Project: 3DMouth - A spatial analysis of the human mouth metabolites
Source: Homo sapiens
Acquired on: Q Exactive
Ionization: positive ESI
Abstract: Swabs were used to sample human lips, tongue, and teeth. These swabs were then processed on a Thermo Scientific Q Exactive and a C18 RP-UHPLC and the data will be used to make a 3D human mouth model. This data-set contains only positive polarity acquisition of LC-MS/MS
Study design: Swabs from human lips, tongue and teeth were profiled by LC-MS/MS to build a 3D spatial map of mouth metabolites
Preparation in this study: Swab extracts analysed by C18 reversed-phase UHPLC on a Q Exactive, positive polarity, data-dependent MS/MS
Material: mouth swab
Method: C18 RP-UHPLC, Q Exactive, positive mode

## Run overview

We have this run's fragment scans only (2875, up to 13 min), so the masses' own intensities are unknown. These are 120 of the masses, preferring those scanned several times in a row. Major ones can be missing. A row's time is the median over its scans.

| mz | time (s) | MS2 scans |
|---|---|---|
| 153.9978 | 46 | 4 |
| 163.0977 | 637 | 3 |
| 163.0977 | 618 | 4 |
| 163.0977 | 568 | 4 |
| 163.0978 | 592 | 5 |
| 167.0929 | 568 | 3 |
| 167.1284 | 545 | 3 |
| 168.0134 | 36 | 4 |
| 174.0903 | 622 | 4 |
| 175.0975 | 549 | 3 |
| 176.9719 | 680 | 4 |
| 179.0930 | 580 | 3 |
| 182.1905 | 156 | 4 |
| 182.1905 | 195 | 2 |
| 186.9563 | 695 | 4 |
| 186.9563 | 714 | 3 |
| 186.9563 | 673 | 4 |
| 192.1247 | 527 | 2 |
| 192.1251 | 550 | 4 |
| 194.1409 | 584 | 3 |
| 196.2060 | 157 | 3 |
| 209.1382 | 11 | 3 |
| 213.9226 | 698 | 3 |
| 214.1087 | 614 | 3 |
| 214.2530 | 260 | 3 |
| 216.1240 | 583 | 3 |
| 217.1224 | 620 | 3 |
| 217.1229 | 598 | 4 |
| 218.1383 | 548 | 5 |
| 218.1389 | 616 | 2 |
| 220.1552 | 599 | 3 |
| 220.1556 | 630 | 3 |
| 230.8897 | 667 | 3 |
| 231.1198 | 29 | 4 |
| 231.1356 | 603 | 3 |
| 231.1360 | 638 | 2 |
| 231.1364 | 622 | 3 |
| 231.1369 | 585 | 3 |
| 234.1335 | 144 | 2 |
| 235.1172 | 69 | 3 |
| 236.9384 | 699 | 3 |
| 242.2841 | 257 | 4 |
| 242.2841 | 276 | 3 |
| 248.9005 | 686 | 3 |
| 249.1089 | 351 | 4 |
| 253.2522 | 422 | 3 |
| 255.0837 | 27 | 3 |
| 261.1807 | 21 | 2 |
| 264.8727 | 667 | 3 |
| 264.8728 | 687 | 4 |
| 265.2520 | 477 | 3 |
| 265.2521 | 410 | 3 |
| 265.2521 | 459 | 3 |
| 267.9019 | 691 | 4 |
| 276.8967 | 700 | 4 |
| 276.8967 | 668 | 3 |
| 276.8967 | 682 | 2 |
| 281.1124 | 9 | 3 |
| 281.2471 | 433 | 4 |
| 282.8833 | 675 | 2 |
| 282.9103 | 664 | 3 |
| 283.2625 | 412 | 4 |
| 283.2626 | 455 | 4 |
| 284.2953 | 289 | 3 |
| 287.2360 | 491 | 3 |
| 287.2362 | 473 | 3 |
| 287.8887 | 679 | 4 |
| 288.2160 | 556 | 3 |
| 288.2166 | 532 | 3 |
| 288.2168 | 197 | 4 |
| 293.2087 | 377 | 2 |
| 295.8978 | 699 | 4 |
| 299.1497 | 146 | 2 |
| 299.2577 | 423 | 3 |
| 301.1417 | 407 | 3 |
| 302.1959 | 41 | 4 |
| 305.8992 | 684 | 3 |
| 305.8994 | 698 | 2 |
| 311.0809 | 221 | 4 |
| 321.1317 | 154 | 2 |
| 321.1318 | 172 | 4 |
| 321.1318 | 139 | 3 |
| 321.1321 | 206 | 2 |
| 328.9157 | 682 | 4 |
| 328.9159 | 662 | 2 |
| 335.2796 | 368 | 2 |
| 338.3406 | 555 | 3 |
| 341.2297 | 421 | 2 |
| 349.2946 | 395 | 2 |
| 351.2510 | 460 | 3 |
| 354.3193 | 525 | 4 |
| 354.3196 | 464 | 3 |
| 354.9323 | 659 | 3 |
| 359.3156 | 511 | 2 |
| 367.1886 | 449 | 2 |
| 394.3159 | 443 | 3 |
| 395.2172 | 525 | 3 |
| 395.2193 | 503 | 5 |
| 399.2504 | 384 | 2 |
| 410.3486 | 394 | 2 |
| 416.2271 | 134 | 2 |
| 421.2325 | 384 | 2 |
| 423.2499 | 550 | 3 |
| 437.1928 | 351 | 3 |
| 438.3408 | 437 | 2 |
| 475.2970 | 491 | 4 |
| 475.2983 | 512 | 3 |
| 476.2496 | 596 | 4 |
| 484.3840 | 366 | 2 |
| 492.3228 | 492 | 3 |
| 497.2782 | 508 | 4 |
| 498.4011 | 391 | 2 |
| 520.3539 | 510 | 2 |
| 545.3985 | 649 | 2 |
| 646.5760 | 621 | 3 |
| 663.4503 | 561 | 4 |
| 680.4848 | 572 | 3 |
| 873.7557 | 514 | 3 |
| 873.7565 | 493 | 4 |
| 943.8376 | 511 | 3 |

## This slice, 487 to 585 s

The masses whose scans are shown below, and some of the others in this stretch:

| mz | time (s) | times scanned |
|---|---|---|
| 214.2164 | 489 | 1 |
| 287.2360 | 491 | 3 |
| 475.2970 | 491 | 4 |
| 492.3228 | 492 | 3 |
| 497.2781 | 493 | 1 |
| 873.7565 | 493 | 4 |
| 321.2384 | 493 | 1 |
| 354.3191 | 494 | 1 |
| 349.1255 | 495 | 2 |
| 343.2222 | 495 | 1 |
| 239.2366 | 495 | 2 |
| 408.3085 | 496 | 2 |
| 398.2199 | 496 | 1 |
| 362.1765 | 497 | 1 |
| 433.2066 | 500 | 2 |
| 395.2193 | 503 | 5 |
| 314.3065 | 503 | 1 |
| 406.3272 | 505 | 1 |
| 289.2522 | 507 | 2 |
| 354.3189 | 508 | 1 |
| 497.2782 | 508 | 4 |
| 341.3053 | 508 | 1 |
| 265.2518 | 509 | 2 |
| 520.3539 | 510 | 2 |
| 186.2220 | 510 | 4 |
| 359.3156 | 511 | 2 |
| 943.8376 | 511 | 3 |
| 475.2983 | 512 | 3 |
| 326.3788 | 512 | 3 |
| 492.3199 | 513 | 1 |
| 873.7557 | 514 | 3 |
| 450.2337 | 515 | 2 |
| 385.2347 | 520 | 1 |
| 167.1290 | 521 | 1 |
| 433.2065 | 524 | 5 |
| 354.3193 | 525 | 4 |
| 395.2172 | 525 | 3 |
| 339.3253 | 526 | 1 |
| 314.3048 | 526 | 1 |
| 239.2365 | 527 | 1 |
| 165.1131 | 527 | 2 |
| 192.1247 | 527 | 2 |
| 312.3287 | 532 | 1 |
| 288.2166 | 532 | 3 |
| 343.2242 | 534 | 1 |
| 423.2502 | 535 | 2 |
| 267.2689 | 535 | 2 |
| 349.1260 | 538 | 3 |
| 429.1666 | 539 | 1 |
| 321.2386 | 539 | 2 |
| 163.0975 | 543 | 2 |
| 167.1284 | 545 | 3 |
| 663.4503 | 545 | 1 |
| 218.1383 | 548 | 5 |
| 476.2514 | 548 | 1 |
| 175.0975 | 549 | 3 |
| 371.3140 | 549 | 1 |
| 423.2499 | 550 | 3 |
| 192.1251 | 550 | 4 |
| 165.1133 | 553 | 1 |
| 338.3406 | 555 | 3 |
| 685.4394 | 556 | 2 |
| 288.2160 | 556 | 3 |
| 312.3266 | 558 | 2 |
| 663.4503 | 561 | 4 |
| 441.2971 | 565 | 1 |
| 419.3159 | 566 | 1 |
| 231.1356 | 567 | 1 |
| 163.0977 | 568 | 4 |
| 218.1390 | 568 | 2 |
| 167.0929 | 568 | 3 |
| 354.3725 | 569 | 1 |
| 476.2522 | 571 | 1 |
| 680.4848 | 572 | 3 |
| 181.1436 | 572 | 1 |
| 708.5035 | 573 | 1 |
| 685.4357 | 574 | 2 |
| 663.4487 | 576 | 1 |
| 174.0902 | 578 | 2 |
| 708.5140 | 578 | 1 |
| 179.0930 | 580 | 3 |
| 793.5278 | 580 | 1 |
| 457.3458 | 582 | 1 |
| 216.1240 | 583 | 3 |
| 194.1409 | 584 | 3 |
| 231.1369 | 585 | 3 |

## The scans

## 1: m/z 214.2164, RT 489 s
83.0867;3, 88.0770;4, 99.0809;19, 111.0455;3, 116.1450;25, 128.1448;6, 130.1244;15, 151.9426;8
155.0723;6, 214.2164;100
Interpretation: Ion C13H28NO+, likely [M+H]+ of C13H27NO; structure open. A better scan would help confirm this.
Annotated peaks: m/z 214.2164 precursor; m/z 130.1244 C7H16NO+; m/z 128.1448 C8H18N+; m/z 116.1450 C7H18N+; m/z 99.0809 C6H11O+; m/z 88.0770 C4H10NO+; m/z 83.0867 C6H11+

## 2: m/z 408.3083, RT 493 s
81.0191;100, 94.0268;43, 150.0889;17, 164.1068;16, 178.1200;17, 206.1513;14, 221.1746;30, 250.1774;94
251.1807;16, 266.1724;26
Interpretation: Ion C24H42NO4+, likely [M+NH4]+ of C24H38O4; structure open. This ion alone may not settle the call.
Annotated peaks: m/z 221.1746 C11H25O4+; m/z 164.1068 C10H14NO+

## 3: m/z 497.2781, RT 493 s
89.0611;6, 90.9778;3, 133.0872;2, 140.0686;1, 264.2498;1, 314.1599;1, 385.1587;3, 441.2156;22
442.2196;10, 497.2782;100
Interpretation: [M+Na]+ of C28H43O4P; best candidate, uncertain: bis(2,4-ditert-butylphenyl) hydrogen phosphate, CC(C)(C)c1ccc(OP(=O)(O)Oc2ccc(C(C)(C)C)cc2C(C)(C)C)c(C(C)(C)C)c1. Class: Organic phosphoric acids and derivatives. This ion alone may not settle the call.
Annotated peaks: m/z 497.2782 precursor; m/z 441.2156 C24H35NaO4P+; m/z 385.1587 C20H27NaO4P+

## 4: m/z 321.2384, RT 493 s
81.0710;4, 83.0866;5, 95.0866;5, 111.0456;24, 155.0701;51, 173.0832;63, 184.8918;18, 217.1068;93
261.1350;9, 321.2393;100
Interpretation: Tentative composition C18H34NaO3+. A better scan would help confirm this.

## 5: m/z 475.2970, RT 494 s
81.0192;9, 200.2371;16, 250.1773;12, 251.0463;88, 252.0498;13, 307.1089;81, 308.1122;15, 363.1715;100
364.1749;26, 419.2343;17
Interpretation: Appears at about the same time as scan 3, and the two masses fit one molecule, C28H43O4P, as [M+Na]+ there and [M+H]+ here. So this ion is probably C28H44O4P+.
Annotated peaks: m/z 419.2343 C24H36O4P+; m/z 363.1715 C20H28O4P+; m/z 307.1089 C16H20O4P+; m/z 251.0463 C12H12O4P+

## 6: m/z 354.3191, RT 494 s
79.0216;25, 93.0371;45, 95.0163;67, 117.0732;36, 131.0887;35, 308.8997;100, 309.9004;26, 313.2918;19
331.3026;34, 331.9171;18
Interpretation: Formula: undetermined. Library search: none.

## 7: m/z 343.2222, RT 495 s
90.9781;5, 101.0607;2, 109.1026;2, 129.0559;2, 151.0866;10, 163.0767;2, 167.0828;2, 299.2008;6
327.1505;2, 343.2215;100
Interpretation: Fragments with one fitting formula: 109.1026 C8H13+. Formula: undetermined. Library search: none.

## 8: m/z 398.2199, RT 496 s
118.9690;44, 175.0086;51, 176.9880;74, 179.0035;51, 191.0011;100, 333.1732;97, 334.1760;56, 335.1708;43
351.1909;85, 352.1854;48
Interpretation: Formula: undetermined. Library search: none.

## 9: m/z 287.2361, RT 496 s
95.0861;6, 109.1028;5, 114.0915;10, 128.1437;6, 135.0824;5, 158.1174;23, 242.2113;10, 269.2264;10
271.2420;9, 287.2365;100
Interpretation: Tentative composition C20H31O+.

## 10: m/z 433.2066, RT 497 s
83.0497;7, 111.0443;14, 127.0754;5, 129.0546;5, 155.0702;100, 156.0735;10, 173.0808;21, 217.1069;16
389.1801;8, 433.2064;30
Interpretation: [M+H]+ of C20H32O10; best candidate, uncertain: 1,4,7,14,17,20-hexaoxacyclohexacosane-8,13,21,26-tetrone, O=C1CCCCC(=O)OCCOCCOC(=O)CCCCC(=O)OCCOCCO1. Class: Carboxylic acids and derivatives.
Annotated peaks: m/z 433.2064 precursor; m/z 389.1801 C18H29O9+; m/z 217.1069 C10H17O5+; m/z 173.0808 C8H13O4+; m/z 155.0702 C8H11O3+; m/z 129.0546 C6H9O3+; m/z 127.0754 C7H11O2+; m/z 111.0443 C6H7O2+; m/z 83.0497 C5H7O+
Structure candidates for C20H32O10 [M+H]+, most likely first: 1,4,7,14,17,20-hexaoxacyclohexacosane-8,13,21,26-tetrone, O=C1CCCCC(=O)OCCOCCOC(=O)CCCCC(=O)OCCOCCO1, p=0.67; none of these, p=0.33

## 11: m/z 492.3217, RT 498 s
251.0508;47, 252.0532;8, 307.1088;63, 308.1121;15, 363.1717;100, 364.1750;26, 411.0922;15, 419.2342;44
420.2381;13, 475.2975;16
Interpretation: Elutes with scan 3, and together they fit one molecule, C28H43O4P, as [M+Na]+ there and [M+NH4]+ here. [M+NH4]+ of C28H43O4P; best candidate, uncertain: bis(2,4-ditert-butylphenyl) hydrogen phosphate, CC(C)(C)c1ccc(OP(=O)(O)Oc2ccc(C(C)(C)C)cc2C(C)(C)C)c(C(C)(C)C)c1. Class: Organic phosphoric acids and derivatives.
Annotated peaks: m/z 475.2975 C28H44O4P+; m/z 419.2342 C24H36O4P+; m/z 363.1717 C20H28O4P+; m/z 307.1088 C16H20O4P+
Structure candidates for C28H43O4P [M+NH4]+, most likely first: bis(2,4-ditert-butylphenyl) hydrogen phosphate, CC(C)(C)c1ccc(OP(=O)(O)Oc2ccc(C(C)(C)C)cc2C(C)(C)C)c(C(C)(C)C)c1, p=0.63; bis(2,6-ditert-butylphenyl) hydrogen phosphate, CC(C)(C)c1cccc(C(C)(C)C)c1OP(=O)(O)Oc1c(C(C)(C)C)cccc1C(C)(C)C, p=0.04; bis(3,5-ditert-butylphenyl) hydrogen phosphate, CC(C)(C)c1cc(OP(=O)(O)Oc2cc(C(C)(C)C)cc(C(C)(C)C)c2)cc(C(C)(C)C)c1, p=0.03; none of these, p=0.30

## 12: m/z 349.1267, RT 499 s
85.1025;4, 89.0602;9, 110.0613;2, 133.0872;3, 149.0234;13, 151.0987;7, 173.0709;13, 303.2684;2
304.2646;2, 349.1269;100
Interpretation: Fragments with one fitting formula: 89.0602 C4H9O2+, 85.1025 C6H13+. Formula: undetermined. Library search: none.

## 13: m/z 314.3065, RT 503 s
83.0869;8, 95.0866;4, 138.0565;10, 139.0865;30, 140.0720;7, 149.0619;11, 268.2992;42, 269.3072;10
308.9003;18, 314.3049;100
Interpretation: Tentative composition C19H40NO2+. The call may need more than this one scan.

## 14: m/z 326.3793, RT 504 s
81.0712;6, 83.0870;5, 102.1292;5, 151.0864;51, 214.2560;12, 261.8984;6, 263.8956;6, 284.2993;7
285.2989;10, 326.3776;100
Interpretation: Fragments with one fitting formula: 102.1292 C6H16N+, 83.0870 C6H11+, 81.0712 C6H9+. Formula: undetermined. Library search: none.

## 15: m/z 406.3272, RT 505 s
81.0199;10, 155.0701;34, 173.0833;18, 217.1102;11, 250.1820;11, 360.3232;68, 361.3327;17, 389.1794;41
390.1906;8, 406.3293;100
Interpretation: Ion C23H45NNaO3+, likely [M+Na]+ of C23H45NO3; structure open. This ion alone may not settle the call.
Annotated peaks: m/z 406.3293 precursor; m/z 360.3232 C22H43NNaO+; m/z 155.0701 C8H11O3+

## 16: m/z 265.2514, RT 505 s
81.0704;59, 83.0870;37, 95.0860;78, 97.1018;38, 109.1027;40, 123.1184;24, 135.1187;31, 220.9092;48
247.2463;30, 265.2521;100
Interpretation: Fragments with one fitting formula: 97.1018 C7H13+, 95.0860 C7H11+, 83.0870 C6H11+, 81.0704 C6H9+. Formula: undetermined. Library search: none.

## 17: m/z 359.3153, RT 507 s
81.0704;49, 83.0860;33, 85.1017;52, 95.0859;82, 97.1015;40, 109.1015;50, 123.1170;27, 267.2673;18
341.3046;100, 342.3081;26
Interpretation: C21H42O4, [M+H]+: MG 18:0 or an isomer (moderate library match). Compound class: monoacylglycerol.
Annotated peaks: m/z 341.3046 C21H41O3+; m/z 267.2673 C18H35O+; m/z 123.1170 C9H15+; m/z 109.1015 C8H13+; m/z 97.1015 C7H13+; m/z 95.0859 C7H11+; m/z 85.1017 C6H13+; m/z 83.0860 C6H11+; m/z 81.0704 C6H9+

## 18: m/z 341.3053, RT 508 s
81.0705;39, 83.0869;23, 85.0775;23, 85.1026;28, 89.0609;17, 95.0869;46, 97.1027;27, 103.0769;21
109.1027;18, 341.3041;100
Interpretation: Elutes with scan 17, and together they fit one molecule, C21H42O4, as [M+H]+ there and [M+H-H2O]+ here. The ion is then C21H41O3+.
Annotated peaks: m/z 341.3041 precursor; m/z 109.1027 C8H13+; m/z 103.0769 C5H11O2+; m/z 97.1027 C7H13+; m/z 95.0869 C7H11+; m/z 85.1026 C6H13+; m/z 83.0869 C6H11+; m/z 81.0705 C6H9+

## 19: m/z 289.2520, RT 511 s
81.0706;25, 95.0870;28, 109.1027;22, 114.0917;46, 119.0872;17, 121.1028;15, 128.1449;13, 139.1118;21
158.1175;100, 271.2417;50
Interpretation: Mass differences fit H2O to 271.2417. Fragments with one fitting formula: 128.1449 C8H18N+, 121.1028 C9H13+, 109.1027 C8H13+, 95.0870 C7H11+, 81.0706 C6H9+. Formula: undetermined. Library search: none.

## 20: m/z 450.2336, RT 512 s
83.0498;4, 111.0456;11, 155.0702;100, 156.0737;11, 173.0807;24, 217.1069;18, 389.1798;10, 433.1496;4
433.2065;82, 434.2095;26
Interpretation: Likely 1,4,7,14,17,20-hexaoxacyclohexacosane-8,13,21,26-tetrone, O=C1CCCCC(=O)OCCOCCOC(=O)CCCCC(=O)OCCOCCO1 (C20H32O10, [M+NH4]+). Class: Carboxylic acids and derivatives.
Annotated peaks: m/z 433.2065 C20H33O10+; m/z 389.1798 C18H29O9+; m/z 217.1069 C10H17O5+; m/z 173.0807 C8H13O4+; m/z 155.0702 C8H11O3+; m/z 111.0456 C6H7O2+; m/z 83.0498 C5H7O+
Structure candidates for C20H32O10 [M+NH4]+, most likely first: 1,4,7,14,17,20-hexaoxacyclohexacosane-8,13,21,26-tetrone, O=C1CCCCC(=O)OCCOCCOC(=O)CCCCC(=O)OCCOCCO1, p=0.74; none of these, p=0.26

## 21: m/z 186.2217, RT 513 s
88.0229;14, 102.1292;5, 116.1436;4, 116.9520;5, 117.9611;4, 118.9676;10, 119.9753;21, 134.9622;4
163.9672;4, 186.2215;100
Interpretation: Tentative composition C12H28N+. A better scan would help confirm this.

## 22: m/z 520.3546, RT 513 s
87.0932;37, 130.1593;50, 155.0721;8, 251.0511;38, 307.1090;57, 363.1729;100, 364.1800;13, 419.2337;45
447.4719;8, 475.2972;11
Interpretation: Mass differences fit C2H7N to 475.2972. Fragments with one fitting formula: 130.1593 C8H20N+, 87.0932 C4H11N2+. Candidate ion formulas, none certain: C32H46N3O3+, score 0.13. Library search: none.

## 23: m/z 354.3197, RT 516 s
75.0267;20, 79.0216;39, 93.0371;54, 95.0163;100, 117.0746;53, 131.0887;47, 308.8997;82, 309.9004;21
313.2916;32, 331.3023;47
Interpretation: Formula: undetermined. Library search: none.

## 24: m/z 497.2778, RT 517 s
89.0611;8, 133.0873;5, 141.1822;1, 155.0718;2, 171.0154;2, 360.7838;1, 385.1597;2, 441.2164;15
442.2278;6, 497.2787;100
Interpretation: Ion C28H43NaO4P+, likely [M+Na]+ of C28H43O4P; structure open. Class: Organic phosphoric acids and derivatives. This ion alone may not settle the call.
Annotated peaks: m/z 497.2787 precursor; m/z 441.2164 C24H35NaO4P+

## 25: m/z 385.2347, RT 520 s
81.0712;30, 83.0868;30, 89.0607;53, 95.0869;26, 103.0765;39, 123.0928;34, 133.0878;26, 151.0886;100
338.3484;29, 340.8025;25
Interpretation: Tentative composition C22H34NaO4+. A better scan would help confirm this.

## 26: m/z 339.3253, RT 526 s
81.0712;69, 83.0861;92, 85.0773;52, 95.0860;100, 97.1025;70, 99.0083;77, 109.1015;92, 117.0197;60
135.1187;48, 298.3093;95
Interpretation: Ion C22H43O2+, likely [M+H]+ of C22H42O2; structure open.
Annotated peaks: m/z 135.1187 C10H15+; m/z 109.1015 C8H13+; m/z 97.1025 C7H13+; m/z 95.0860 C7H11+; m/z 83.0861 C6H11+; m/z 81.0712 C6H9+

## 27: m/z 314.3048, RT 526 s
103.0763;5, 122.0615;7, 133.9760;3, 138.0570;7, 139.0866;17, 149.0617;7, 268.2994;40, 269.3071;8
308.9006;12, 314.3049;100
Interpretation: Tentative composition C19H40NO2+. The call may need more than this one scan.
Annotated peaks: m/z 314.3049 precursor; m/z 268.2994 C18H38N+; m/z 103.0763 C5H11O2+

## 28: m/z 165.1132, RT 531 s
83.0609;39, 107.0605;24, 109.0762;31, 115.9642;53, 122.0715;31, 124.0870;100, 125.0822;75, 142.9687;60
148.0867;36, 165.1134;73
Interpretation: Tentative composition C8H13N4+.
Annotated peaks: m/z 165.1134 precursor; m/z 148.0867 C8H10N3+; m/z 125.0822 C5H9N4+; m/z 124.0870 C6H10N3+; m/z 122.0715 C6H8N3+; m/z 109.0762 C6H9N2+; m/z 107.0605 C6H7N2+; m/z 83.0609 C4H7N2+

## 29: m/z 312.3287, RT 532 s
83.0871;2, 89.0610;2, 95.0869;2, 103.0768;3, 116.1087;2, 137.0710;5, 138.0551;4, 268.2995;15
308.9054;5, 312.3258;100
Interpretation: Ion C20H42NO+, likely [M+H]+ of C20H41NO; structure open.

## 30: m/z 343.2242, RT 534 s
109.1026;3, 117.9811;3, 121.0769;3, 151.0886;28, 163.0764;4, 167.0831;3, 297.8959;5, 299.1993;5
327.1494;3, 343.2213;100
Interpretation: Fragments with one fitting formula: 109.1026 C8H13+. Candidate ion formulas, none certain: C17H31N2O5+, score 0.10. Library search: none.

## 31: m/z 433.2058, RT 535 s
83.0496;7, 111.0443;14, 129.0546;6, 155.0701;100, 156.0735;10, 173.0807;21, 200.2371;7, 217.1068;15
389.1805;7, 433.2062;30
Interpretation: [M+H]+ of C20H32O10; best candidate, uncertain: 1,4,7,14,17,20-hexaoxacyclohexacosane-8,13,21,26-tetrone, O=C1CCCCC(=O)OCCOCCOC(=O)CCCCC(=O)OCCOCCO1. Class: Carboxylic acids and derivatives.
Annotated peaks: m/z 433.2062 precursor; m/z 389.1805 C18H29O9+; m/z 217.1068 C10H17O5+; m/z 173.0807 C8H13O4+; m/z 155.0701 C8H11O3+; m/z 129.0546 C6H9O3+; m/z 111.0443 C6H7O2+; m/z 83.0496 C5H7O+
Structure candidates for C20H32O10 [M+H]+, most likely first: 1,4,7,14,17,20-hexaoxacyclohexacosane-8,13,21,26-tetrone, O=C1CCCCC(=O)OCCOCCOC(=O)CCCCC(=O)OCCOCCO1, p=0.67; none of these, p=0.33

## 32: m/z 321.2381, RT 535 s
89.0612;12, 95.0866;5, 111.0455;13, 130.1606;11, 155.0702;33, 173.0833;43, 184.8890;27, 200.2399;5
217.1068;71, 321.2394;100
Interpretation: Tentative composition C18H34NaO3+. A better scan would help confirm this.

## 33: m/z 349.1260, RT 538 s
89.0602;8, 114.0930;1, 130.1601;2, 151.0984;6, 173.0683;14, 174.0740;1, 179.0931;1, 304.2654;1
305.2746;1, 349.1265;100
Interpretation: Fragments with one fitting formula: 130.1601 C8H20N+, 114.0930 C6H12NO+, 89.0602 C4H9O2+. Candidate ion formulas, none certain: C13H21N2O9+, score 0.11. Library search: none.

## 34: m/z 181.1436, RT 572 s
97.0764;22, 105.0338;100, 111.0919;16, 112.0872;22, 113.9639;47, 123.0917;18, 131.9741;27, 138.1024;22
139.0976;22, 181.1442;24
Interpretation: Tentative composition C9H17N4+. The call may need more than this one scan.

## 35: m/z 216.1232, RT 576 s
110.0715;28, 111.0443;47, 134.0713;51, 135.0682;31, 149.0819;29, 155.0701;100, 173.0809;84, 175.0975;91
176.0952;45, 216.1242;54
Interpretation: Candidate ion formulas, none certain: C10H18NO4+, score 0.53. If C10H18NO4+: fragment formulas: 175.0975 C8H15O4+, 173.0809 C8H13O4+, 155.0701 C8H11O3+, 149.0819 C6H13O4+, 111.0443 C6H7O2+. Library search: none.

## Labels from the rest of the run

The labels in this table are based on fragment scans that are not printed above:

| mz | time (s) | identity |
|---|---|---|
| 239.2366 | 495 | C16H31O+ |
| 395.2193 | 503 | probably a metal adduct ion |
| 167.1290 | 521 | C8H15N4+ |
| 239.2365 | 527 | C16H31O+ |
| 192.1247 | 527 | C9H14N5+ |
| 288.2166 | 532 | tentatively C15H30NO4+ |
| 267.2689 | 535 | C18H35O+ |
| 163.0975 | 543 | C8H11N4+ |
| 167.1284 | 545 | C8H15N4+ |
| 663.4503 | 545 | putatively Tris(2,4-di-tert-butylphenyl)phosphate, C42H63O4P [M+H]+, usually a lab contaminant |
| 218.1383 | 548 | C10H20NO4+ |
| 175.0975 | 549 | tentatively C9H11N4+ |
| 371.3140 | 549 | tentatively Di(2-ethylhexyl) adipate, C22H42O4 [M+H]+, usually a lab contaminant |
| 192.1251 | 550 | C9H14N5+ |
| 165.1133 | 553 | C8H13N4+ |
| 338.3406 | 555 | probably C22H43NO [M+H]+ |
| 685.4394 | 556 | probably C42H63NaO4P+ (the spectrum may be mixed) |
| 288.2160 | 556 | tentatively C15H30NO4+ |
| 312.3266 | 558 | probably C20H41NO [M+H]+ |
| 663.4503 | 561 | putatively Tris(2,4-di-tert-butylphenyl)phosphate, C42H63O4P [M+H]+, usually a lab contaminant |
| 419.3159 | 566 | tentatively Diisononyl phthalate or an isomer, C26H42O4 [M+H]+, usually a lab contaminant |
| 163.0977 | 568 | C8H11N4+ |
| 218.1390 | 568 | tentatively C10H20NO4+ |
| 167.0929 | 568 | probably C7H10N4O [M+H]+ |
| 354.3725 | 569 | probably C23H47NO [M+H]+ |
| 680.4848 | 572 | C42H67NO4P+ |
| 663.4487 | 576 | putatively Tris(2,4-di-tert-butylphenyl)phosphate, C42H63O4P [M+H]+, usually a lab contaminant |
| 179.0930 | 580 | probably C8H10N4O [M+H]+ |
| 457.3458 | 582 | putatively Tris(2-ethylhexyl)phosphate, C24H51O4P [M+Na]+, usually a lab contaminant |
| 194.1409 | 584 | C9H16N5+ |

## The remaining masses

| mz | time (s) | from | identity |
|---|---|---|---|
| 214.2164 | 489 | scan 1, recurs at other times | probably C13H27NO [M+H]+ (perhaps background, or a peak's tail) |
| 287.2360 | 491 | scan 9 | tentatively C20H31O+ |
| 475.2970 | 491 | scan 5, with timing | probably [M+H]+ of the molecule that gives 492.3228 (C28H43O4P), usually a lab contaminant |
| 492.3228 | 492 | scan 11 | tentatively bis(2,4-ditert-butylphenyl) hydrogen phosphate, C28H43O4P [M+NH4]+, usually a lab contaminant |
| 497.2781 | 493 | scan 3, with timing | probably [M+Na]+ of the molecule that gives 492.3228 (C28H43O4P), usually a lab contaminant |
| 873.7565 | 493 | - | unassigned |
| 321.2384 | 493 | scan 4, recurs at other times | tentatively C18H34NaO3+ (perhaps background, or a peak's tail) |
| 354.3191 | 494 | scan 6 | unassigned |
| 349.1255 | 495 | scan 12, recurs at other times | unassigned (perhaps background, or a peak's tail) |
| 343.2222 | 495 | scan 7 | unassigned |
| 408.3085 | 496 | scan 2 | probably C24H38O4 [M+NH4]+ |
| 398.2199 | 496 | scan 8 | unassigned |
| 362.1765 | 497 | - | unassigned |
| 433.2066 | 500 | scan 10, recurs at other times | tentatively 1,4,7,14,17,20-hexaoxacyclohexacosane-8,13,21,26-tetrone, C20H32O10 [M+H]+, usually a lab contaminant (perhaps background, or a peak's tail) |
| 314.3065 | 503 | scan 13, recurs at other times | tentatively C19H40NO2+ (perhaps background, or a peak's tail) |
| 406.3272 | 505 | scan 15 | probably C23H45NO3 [M+Na]+ |
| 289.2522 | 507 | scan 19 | unassigned |
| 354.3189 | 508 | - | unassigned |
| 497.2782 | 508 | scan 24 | probably C28H43O4P [M+Na]+ |
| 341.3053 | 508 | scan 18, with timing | probably [M+H-H2O]+ of the molecule that gives 359.3156 (tentatively MG 18:0 or an isomer) |
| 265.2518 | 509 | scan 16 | unassigned |
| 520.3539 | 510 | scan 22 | unassigned |
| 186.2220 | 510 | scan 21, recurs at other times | tentatively C12H28N+ (perhaps background, or a peak's tail) |
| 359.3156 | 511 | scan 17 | tentatively MG 18:0 or an isomer, C21H42O4 [M+H]+ |
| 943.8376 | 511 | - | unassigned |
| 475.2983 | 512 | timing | probably [M+H]+ of the molecule that gives 497.2782 (C28H43O4P) |
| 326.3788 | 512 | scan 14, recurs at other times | unassigned (perhaps background, or a peak's tail) |
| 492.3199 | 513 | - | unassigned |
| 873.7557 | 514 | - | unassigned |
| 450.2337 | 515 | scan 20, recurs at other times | likely 1,4,7,14,17,20-hexaoxacyclohexacosane-8,13,21,26-tetrone, C20H32O10 [M+NH4]+, usually a lab contaminant (perhaps background, or a peak's tail) |
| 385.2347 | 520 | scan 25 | tentatively C22H34NaO4+ |
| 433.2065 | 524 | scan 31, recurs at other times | tentatively 1,4,7,14,17,20-hexaoxacyclohexacosane-8,13,21,26-tetrone, C20H32O10 [M+H]+, usually a lab contaminant (perhaps background, or a peak's tail) |
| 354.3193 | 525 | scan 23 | unassigned |
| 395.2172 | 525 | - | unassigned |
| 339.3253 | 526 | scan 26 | probably C22H42O2 [M+H]+ |
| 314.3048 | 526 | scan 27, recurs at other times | tentatively C19H40NO2+ (perhaps background, or a peak's tail) |
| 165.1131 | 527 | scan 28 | tentatively C8H13N4+ |
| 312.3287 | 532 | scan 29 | probably C20H41NO [M+H]+ |
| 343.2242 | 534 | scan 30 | unassigned |
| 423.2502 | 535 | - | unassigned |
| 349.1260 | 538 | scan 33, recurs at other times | unassigned (perhaps background, or a peak's tail) |
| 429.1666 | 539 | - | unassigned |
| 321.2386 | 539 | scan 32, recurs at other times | tentatively C18H34NaO3+ (perhaps background, or a peak's tail) |
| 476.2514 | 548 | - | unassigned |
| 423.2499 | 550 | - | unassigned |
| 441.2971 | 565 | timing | probably [M+Na]+ of the molecule that gives 419.3159 (tentatively Diisononyl phthalate or an isomer), usually a lab contaminant |
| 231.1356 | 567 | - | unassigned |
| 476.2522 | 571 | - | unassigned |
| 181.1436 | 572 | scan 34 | tentatively C9H17N4+ |
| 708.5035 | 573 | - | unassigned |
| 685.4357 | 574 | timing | probably [M+Na]+ of the molecule that gives 663.4487 (putatively Tris(2,4-di-tert-butylphenyl)phosphate), usually a lab contaminant |
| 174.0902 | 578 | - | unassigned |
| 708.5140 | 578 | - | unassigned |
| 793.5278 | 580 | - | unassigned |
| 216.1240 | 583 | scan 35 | unassigned |
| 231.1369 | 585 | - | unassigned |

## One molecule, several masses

- At 492 s, 3 masses probably come from one molecule, tentatively bis(2,4-ditert-butylphenyl) hydrogen phosphate (C28H43O4P), usually a lab contaminant: 492.3228 [M+NH4]+, 475.2970 [M+H]+ and 497.2781 [M+Na]+.
- At 508 s, 2 masses probably come from one molecule, C28H43O4P: 497.2782 [M+Na]+ and 475.2983 [M+H]+.
- At 511 s, 2 masses probably come from one molecule, tentatively MG 18:0 or an isomer (C21H42O4): 359.3156 [M+H]+ and 341.3053 [M+H-H2O]+.
- At 566 s, 2 masses probably come from one molecule, tentatively Diisononyl phthalate or an isomer (C26H42O4), usually a lab contaminant: 419.3159 [M+H]+ and 441.2971 [M+Na]+.
- At 576 s, 2 masses probably come from one molecule, putatively Tris(2,4-di-tert-butylphenyl)phosphate (C42H63O4P), usually a lab contaminant: 663.4487 [M+H]+ and 685.4357 [M+Na]+.